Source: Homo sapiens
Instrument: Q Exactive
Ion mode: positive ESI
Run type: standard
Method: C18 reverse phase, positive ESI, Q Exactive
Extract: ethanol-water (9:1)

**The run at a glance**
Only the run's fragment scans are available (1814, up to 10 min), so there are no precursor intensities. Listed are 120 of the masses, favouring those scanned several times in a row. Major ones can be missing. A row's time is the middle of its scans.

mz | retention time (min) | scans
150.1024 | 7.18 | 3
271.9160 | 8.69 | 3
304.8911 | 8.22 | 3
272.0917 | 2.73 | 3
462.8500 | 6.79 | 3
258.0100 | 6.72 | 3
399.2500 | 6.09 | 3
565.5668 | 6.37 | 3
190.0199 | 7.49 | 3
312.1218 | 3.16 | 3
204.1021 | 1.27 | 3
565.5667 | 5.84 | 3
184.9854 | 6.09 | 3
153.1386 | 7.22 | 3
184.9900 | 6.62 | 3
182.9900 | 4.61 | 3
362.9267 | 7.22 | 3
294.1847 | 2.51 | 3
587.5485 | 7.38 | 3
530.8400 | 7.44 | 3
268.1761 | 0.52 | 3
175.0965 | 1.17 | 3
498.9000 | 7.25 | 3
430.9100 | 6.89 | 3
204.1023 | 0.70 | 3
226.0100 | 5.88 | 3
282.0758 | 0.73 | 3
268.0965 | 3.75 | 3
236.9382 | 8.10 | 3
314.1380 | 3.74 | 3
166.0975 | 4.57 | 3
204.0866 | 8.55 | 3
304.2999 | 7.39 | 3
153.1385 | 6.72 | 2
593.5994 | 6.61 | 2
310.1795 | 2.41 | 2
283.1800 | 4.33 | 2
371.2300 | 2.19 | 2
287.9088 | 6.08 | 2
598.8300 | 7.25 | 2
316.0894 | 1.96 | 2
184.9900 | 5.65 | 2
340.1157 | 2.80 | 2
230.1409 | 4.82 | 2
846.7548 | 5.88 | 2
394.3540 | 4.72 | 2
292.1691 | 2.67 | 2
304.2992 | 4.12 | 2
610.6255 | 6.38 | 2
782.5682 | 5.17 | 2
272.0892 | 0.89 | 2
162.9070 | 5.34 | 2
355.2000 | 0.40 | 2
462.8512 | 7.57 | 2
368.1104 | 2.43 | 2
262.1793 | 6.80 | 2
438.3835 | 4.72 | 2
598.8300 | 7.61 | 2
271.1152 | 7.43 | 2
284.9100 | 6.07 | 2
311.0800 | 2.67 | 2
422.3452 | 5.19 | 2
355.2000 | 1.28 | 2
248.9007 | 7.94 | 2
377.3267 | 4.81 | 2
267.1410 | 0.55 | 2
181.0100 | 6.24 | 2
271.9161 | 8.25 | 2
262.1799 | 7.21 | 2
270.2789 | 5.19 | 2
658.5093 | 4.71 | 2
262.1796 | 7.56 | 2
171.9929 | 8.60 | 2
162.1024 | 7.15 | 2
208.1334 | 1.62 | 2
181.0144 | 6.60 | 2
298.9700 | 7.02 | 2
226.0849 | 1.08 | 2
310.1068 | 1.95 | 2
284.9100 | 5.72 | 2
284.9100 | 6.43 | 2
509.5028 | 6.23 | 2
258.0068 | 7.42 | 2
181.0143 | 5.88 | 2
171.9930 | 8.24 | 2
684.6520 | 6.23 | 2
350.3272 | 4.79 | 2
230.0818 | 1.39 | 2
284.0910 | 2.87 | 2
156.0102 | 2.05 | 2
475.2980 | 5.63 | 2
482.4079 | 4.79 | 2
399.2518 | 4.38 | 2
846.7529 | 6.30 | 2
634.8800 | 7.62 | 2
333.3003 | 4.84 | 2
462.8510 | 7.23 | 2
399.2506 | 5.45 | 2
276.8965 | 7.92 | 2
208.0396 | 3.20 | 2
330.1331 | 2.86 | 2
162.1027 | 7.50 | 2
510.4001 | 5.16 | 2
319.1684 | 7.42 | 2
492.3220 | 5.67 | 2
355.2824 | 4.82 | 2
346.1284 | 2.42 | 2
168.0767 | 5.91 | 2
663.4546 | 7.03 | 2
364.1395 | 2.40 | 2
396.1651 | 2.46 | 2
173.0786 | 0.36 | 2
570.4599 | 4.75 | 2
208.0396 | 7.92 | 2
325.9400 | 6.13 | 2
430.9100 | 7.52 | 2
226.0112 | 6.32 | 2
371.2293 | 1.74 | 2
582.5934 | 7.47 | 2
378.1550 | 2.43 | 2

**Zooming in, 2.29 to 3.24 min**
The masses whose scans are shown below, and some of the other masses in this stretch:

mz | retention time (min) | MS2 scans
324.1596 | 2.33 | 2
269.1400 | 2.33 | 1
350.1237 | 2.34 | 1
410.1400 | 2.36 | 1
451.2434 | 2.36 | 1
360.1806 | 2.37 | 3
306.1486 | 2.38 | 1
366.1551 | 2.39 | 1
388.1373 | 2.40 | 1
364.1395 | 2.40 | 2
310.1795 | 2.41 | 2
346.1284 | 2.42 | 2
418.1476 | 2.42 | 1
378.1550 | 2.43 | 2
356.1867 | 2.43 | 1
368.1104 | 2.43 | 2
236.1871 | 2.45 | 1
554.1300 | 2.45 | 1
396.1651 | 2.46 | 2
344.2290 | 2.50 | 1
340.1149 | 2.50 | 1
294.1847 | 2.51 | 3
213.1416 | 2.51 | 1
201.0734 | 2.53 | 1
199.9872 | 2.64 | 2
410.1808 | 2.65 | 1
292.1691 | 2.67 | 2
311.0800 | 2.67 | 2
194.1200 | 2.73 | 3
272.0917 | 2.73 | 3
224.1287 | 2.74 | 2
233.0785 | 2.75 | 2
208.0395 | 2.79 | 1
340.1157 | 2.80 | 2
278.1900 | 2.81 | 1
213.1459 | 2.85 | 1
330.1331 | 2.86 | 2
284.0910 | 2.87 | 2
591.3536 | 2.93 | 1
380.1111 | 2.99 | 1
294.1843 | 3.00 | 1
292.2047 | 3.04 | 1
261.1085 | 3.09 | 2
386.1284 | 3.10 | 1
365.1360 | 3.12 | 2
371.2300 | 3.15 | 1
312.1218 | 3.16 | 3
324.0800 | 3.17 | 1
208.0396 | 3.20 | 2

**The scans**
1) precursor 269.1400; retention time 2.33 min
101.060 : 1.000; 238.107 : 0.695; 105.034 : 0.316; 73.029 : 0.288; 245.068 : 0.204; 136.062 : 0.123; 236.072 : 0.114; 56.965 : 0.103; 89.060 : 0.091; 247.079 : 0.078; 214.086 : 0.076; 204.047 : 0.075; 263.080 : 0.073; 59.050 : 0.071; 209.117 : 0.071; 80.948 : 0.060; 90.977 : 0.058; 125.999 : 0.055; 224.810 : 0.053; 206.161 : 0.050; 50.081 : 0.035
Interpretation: By mass alone: 89.060 C4H9O2+, 73.029 C3H5O2+, 59.050 C3H7O+. No formula scored well. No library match.

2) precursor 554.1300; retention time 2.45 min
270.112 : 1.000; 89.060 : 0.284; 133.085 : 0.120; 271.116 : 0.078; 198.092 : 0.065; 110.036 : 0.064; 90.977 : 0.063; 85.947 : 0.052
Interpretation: By mass alone: 89.060 C4H9O2+. Candidate ion formulas, none certain: C27H24NO12+, score 0.41. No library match.

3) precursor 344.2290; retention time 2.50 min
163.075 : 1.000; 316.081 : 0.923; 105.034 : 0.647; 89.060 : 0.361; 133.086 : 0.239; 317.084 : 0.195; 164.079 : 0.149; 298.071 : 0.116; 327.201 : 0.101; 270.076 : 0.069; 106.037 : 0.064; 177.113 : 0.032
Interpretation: Tentatively heptaethylene glycol, OCCOCCOCCOCCOCCOCCOCCO (C14H30O8, [M+NH4]+). A better scan would help confirm this. (p = 0.59).
Structure candidates for C14H30O8 [M+NH4]+, most likely first:
  heptaethylene glycol, OCCOCCOCCOCCOCCOCCOCCO: 59%
  none of these: 41%
Assigned peaks:
  89.060 = C4H9O2+
  105.034 = C7H5O+
  133.086 = C6H13O3+
  163.075 = C10H11O2+
  327.201 = C14H31O8+ (NH3 lost)

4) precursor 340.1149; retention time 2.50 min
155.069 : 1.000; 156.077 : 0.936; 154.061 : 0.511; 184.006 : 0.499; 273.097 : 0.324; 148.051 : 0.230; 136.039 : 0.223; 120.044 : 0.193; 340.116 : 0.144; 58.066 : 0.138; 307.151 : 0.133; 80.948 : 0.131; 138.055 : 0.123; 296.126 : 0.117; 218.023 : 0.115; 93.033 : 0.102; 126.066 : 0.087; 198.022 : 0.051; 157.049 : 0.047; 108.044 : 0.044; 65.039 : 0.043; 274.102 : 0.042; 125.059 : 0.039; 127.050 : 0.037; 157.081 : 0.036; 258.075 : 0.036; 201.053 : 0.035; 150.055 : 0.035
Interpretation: Losses from the precursor: CO2 to 296.126. By mass alone: 126.066 C5H8N3O+, 58.066 C3H8N+. No formula scored well. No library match.

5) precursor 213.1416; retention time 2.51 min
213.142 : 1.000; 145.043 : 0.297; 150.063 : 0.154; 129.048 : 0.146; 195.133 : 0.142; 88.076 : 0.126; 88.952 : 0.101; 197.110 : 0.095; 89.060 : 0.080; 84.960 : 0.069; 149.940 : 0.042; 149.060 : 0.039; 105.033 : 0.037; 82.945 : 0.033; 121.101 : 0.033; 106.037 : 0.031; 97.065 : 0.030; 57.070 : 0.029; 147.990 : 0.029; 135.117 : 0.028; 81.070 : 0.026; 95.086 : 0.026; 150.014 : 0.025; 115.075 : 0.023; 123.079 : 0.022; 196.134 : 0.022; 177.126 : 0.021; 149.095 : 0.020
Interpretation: By mass alone: 135.117 C10H15+, 121.101 C9H13+, 95.086 C7H11+, 81.070 C6H9+, 57.070 C4H9+. No formula scored well. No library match.

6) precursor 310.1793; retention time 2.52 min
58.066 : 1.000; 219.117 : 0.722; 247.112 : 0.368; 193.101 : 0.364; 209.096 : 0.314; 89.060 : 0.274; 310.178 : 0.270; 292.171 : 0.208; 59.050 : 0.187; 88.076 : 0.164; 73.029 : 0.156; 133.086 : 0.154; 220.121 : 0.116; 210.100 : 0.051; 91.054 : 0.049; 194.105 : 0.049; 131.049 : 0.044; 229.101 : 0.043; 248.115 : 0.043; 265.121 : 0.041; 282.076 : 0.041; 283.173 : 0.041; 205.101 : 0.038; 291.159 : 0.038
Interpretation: Tentative composition C20H24NO2+. (p = 0.80).
Assigned peaks:
  58.066 = C3H8N+
  59.050 = C3H7O+
  73.029 = C3H5O2+
  88.076 = C4H10NO+
  91.054 = C7H7+
  131.049 = C9H7O+
  193.101 = C15H13+
  209.096 = C15H13O+
  219.117 = C17H15+ (C3H9NO2 lost)
  229.101 = C18H13+
  247.112 = C18H15O+
  265.121 = C18H17O2+ (C2H7N lost)
  292.171 = C20H22NO+ (H2O lost)
  310.178 = precursor

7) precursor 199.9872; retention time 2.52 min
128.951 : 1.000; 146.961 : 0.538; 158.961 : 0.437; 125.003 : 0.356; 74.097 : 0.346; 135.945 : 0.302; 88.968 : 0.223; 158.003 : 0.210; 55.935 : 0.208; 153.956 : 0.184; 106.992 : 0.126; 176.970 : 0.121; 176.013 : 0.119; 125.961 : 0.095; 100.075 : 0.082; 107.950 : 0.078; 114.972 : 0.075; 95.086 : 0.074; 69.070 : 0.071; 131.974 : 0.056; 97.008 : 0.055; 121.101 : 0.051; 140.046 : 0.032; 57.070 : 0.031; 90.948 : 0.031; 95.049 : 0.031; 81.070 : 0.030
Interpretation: Likely iron adduct ion: FeC5H8N2O3+. (p = 0.95)

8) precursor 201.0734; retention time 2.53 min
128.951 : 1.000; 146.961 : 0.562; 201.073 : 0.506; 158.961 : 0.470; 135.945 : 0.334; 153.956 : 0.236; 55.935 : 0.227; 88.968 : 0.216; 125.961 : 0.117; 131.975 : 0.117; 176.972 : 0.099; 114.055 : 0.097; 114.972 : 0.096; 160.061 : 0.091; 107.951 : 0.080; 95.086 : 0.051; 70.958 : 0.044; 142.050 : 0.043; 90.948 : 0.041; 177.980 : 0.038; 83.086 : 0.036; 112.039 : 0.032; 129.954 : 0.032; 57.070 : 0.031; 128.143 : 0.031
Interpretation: Likely inorganic or metal-containing ion. (p = 0.80)

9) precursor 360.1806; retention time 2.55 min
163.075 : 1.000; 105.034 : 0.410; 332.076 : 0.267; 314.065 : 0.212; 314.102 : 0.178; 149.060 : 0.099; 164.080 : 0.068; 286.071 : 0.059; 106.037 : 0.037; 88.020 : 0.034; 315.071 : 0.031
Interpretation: Likely formula C20H22O5 ([M+NH4]+, ion C20H26NO5+). (p = 0.84). Likely class: Benzene and substituted derivatives.
Structure candidates for C20H22O5 [M+NH4]+, most likely first:
  Di(propylene glycol) dibenzoate, CC(COCC(C)OC(=O)c1ccccc1)OC(=O)c1ccccc1: 27%
  3-(3-benzoyloxypropoxy)propyl benzoate, O=C(OCCCOCCCOC(=O)c1ccccc1)c1ccccc1: 14%
  2-(2-benzoyloxypropoxy)propyl benzoate, CC(COC(=O)c1ccccc1)OCC(C)OC(=O)c1ccccc1: 13%
  2-(1-benzoyloxypropan-2-yloxy)propyl benzoate, CC(COC(=O)c1ccccc1)OC(C)COC(=O)c1ccccc1: 6%
  1-(1-benzoyloxypropoxy)propyl benzoate, CCC(OC(=O)c1ccccc1)OC(CC)OC(=O)c1ccccc1: 4%
  none of these: 36%
Assigned peaks:
  105.034 = C7H5O+
  149.060 = C9H9O2+
  163.075 = C10H11O2+

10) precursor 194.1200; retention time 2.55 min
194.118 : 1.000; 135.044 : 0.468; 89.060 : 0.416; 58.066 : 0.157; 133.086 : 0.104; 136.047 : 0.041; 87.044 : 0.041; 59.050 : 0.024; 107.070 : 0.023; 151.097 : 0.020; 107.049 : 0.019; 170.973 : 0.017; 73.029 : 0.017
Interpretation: Likely formula C11H15NO2 ([M+H]+, ion C11H16NO2+). (p = 0.88).
Assigned peaks:
  58.066 = C3H8N+
  59.050 = C3H7O+
  87.044 = C4H7O2+
  107.049 = C7H7O+ (C4H9NO lost)
  135.044 = C8H7O2+ (C3H9N lost)
  194.118 = precursor

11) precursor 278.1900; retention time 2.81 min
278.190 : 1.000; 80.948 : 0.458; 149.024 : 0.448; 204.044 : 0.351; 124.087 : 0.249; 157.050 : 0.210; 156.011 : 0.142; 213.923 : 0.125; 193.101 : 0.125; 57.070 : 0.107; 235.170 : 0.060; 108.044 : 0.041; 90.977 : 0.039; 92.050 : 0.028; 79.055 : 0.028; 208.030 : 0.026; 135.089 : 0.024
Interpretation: The ion is C20H24N+. A better scan would help confirm this. Some main peaks are unassigned, so the spectrum may be mixed.

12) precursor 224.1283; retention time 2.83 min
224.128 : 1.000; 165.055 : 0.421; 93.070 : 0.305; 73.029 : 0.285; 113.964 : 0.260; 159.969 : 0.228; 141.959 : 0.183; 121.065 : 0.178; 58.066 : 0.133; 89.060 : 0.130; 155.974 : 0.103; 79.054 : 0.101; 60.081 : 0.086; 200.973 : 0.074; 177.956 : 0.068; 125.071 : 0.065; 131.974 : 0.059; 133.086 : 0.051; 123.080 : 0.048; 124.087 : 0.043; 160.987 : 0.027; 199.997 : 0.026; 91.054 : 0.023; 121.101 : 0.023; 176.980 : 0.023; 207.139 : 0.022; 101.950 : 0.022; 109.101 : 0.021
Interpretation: Tentative composition C12H18NO3+. (p = 0.85).
Assigned peaks:
  58.066 = C3H8N+
  60.081 = C3H10N+
  73.029 = C3H5O2+
  79.054 = C6H7+
  91.054 = C7H7+
  93.070 = C7H9+
  109.101 = C8H13+
  121.065 = C8H9O+
  121.101 = C9H13+
  123.080 = C8H11O+
  165.055 = C9H9O3+ (C3H9N lost)
  224.128 = precursor

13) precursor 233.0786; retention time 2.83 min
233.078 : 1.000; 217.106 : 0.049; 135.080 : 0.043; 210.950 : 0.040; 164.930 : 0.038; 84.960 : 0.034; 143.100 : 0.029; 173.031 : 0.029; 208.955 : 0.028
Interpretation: Tentative composition C11H14NaO4+. A better scan would help confirm this.

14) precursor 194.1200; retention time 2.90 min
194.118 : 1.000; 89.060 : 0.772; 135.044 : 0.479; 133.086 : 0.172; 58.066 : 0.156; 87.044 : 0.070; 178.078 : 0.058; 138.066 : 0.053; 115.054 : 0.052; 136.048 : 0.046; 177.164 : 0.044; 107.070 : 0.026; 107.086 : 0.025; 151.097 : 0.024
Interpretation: Likely formula C11H15NO2 ([M+H]+, ion C11H16NO2+). (p = 0.87).
Assigned peaks:
  58.066 = C3H8N+
  87.044 = C4H7O2+
  115.054 = C9H7+
  135.044 = C8H7O2+ (C3H9N lost)
  194.118 = precursor

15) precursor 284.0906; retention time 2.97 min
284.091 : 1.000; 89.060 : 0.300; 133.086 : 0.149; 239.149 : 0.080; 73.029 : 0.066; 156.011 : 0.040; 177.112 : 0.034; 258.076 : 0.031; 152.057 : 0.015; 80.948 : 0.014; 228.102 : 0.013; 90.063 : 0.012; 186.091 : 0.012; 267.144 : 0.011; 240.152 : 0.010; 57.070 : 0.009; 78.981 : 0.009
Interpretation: By mass alone: 89.060 C4H9O2+, 73.029 C3H5O2+. Candidate ion formulas, none certain: C16H14NO4+, score 0.20. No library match.

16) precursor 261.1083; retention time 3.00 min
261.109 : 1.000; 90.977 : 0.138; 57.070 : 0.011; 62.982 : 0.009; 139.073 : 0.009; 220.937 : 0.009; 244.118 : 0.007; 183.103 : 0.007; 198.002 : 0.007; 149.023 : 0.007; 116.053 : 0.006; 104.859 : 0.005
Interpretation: Likely inorganic or metal-containing ion. (p = 0.80)

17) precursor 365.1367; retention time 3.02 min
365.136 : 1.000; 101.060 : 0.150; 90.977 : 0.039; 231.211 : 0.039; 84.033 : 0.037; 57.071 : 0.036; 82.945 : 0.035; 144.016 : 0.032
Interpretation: Tentative composition C20H22NaO5+. A better scan would help confirm this. (p = 0.78).
Assigned peaks:
  57.071 = C4H9+
  101.060 = C5H9O2+
  365.136 = precursor

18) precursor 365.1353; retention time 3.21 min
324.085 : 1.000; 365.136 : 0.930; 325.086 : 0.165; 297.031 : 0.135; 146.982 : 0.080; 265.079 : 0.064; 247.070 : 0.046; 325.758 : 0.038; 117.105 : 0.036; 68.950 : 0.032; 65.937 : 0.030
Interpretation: Tentative composition C20H22NaO5+. A better scan would help confirm this. Some main peaks are unassigned, so the spectrum may be mixed.

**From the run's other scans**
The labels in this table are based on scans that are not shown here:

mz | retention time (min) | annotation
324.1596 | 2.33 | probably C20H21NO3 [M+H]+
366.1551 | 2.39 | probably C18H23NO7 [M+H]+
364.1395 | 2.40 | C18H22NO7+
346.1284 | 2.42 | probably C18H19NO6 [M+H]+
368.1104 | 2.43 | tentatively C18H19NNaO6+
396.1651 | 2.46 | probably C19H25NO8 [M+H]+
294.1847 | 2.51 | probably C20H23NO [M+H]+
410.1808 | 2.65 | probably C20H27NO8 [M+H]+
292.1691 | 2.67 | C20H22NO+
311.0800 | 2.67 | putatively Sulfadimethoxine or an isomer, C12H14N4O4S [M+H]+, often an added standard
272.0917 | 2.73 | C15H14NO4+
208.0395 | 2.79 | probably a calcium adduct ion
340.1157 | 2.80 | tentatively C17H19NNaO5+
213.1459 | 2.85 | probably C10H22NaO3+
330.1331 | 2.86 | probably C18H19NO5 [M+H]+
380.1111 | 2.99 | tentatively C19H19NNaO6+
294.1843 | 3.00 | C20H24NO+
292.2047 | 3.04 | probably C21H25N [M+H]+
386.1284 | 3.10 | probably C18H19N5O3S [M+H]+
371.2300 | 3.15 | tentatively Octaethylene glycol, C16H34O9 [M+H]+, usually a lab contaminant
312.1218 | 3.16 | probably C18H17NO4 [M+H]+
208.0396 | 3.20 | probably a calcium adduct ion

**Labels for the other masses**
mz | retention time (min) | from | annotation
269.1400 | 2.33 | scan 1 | not assigned
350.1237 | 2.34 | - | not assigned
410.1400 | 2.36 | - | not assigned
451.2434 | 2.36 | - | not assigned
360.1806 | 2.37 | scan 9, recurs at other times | probably C20H22O5 [M+NH4]+ (perhaps background, or a peak's tail)
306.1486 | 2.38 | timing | probably [M+H-H2O]+ of the molecule that gives 324.1596 (C20H21NO3)
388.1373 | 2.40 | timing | probably [M+Na]+ of the molecule that gives 366.1551 (C18H23NO7)
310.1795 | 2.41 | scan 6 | tentatively C20H24NO2+
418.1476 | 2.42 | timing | probably [M+Na]+ of the molecule that gives 396.1651 (C19H25NO8)
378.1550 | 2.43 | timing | probably [M+H-H2O]+ of the molecule that gives 396.1651 (C19H25NO8)
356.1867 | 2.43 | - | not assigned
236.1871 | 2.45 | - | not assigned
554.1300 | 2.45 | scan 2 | not assigned
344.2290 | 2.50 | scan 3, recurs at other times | tentatively heptaethylene glycol, C14H30O8 [M+NH4]+, usually a lab contaminant (perhaps background, or a peak's tail)
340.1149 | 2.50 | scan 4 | not assigned
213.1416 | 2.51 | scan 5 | not assigned
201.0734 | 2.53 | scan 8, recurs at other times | probably an inorganic or metal-containing ion (perhaps background, or a peak's tail)
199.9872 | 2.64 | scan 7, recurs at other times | probably an iron adduct ion (perhaps background, or a peak's tail)
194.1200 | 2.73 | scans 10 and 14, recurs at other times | probably C11H15NO2 [M+H]+ (perhaps background, or a peak's tail)
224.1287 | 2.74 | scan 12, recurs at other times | tentatively C12H18NO3+ (perhaps background, or a peak's tail)
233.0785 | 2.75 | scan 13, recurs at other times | tentatively C11H14NaO4+ (perhaps background, or a peak's tail)
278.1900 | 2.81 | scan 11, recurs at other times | probably C20H24N+ (the spectrum may be mixed) (perhaps background, or a peak's tail)
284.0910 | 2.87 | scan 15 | not assigned
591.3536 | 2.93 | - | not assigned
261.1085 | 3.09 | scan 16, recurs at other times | probably an inorganic or metal-containing ion (perhaps background, or a peak's tail)
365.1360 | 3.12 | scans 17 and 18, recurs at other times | tentatively C20H22NaO5+ (perhaps background, or a peak's tail)
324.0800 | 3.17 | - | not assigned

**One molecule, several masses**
- At 2.33 min, 2 masses probably come from one molecule, C20H21NO3: 324.1596 [M+H]+ and 306.1486 [M+H-H2O]+.
- At 2.39 min, 2 masses probably come from one molecule, C18H23NO7: 366.1551 [M+H]+ and 388.1373 [M+Na]+.
- At 2.46 min, 3 masses probably come from one molecule, C19H25NO8: 396.1651 [M+H]+, 418.1476 [M+Na]+ and 378.1550 [M+H-H2O]+.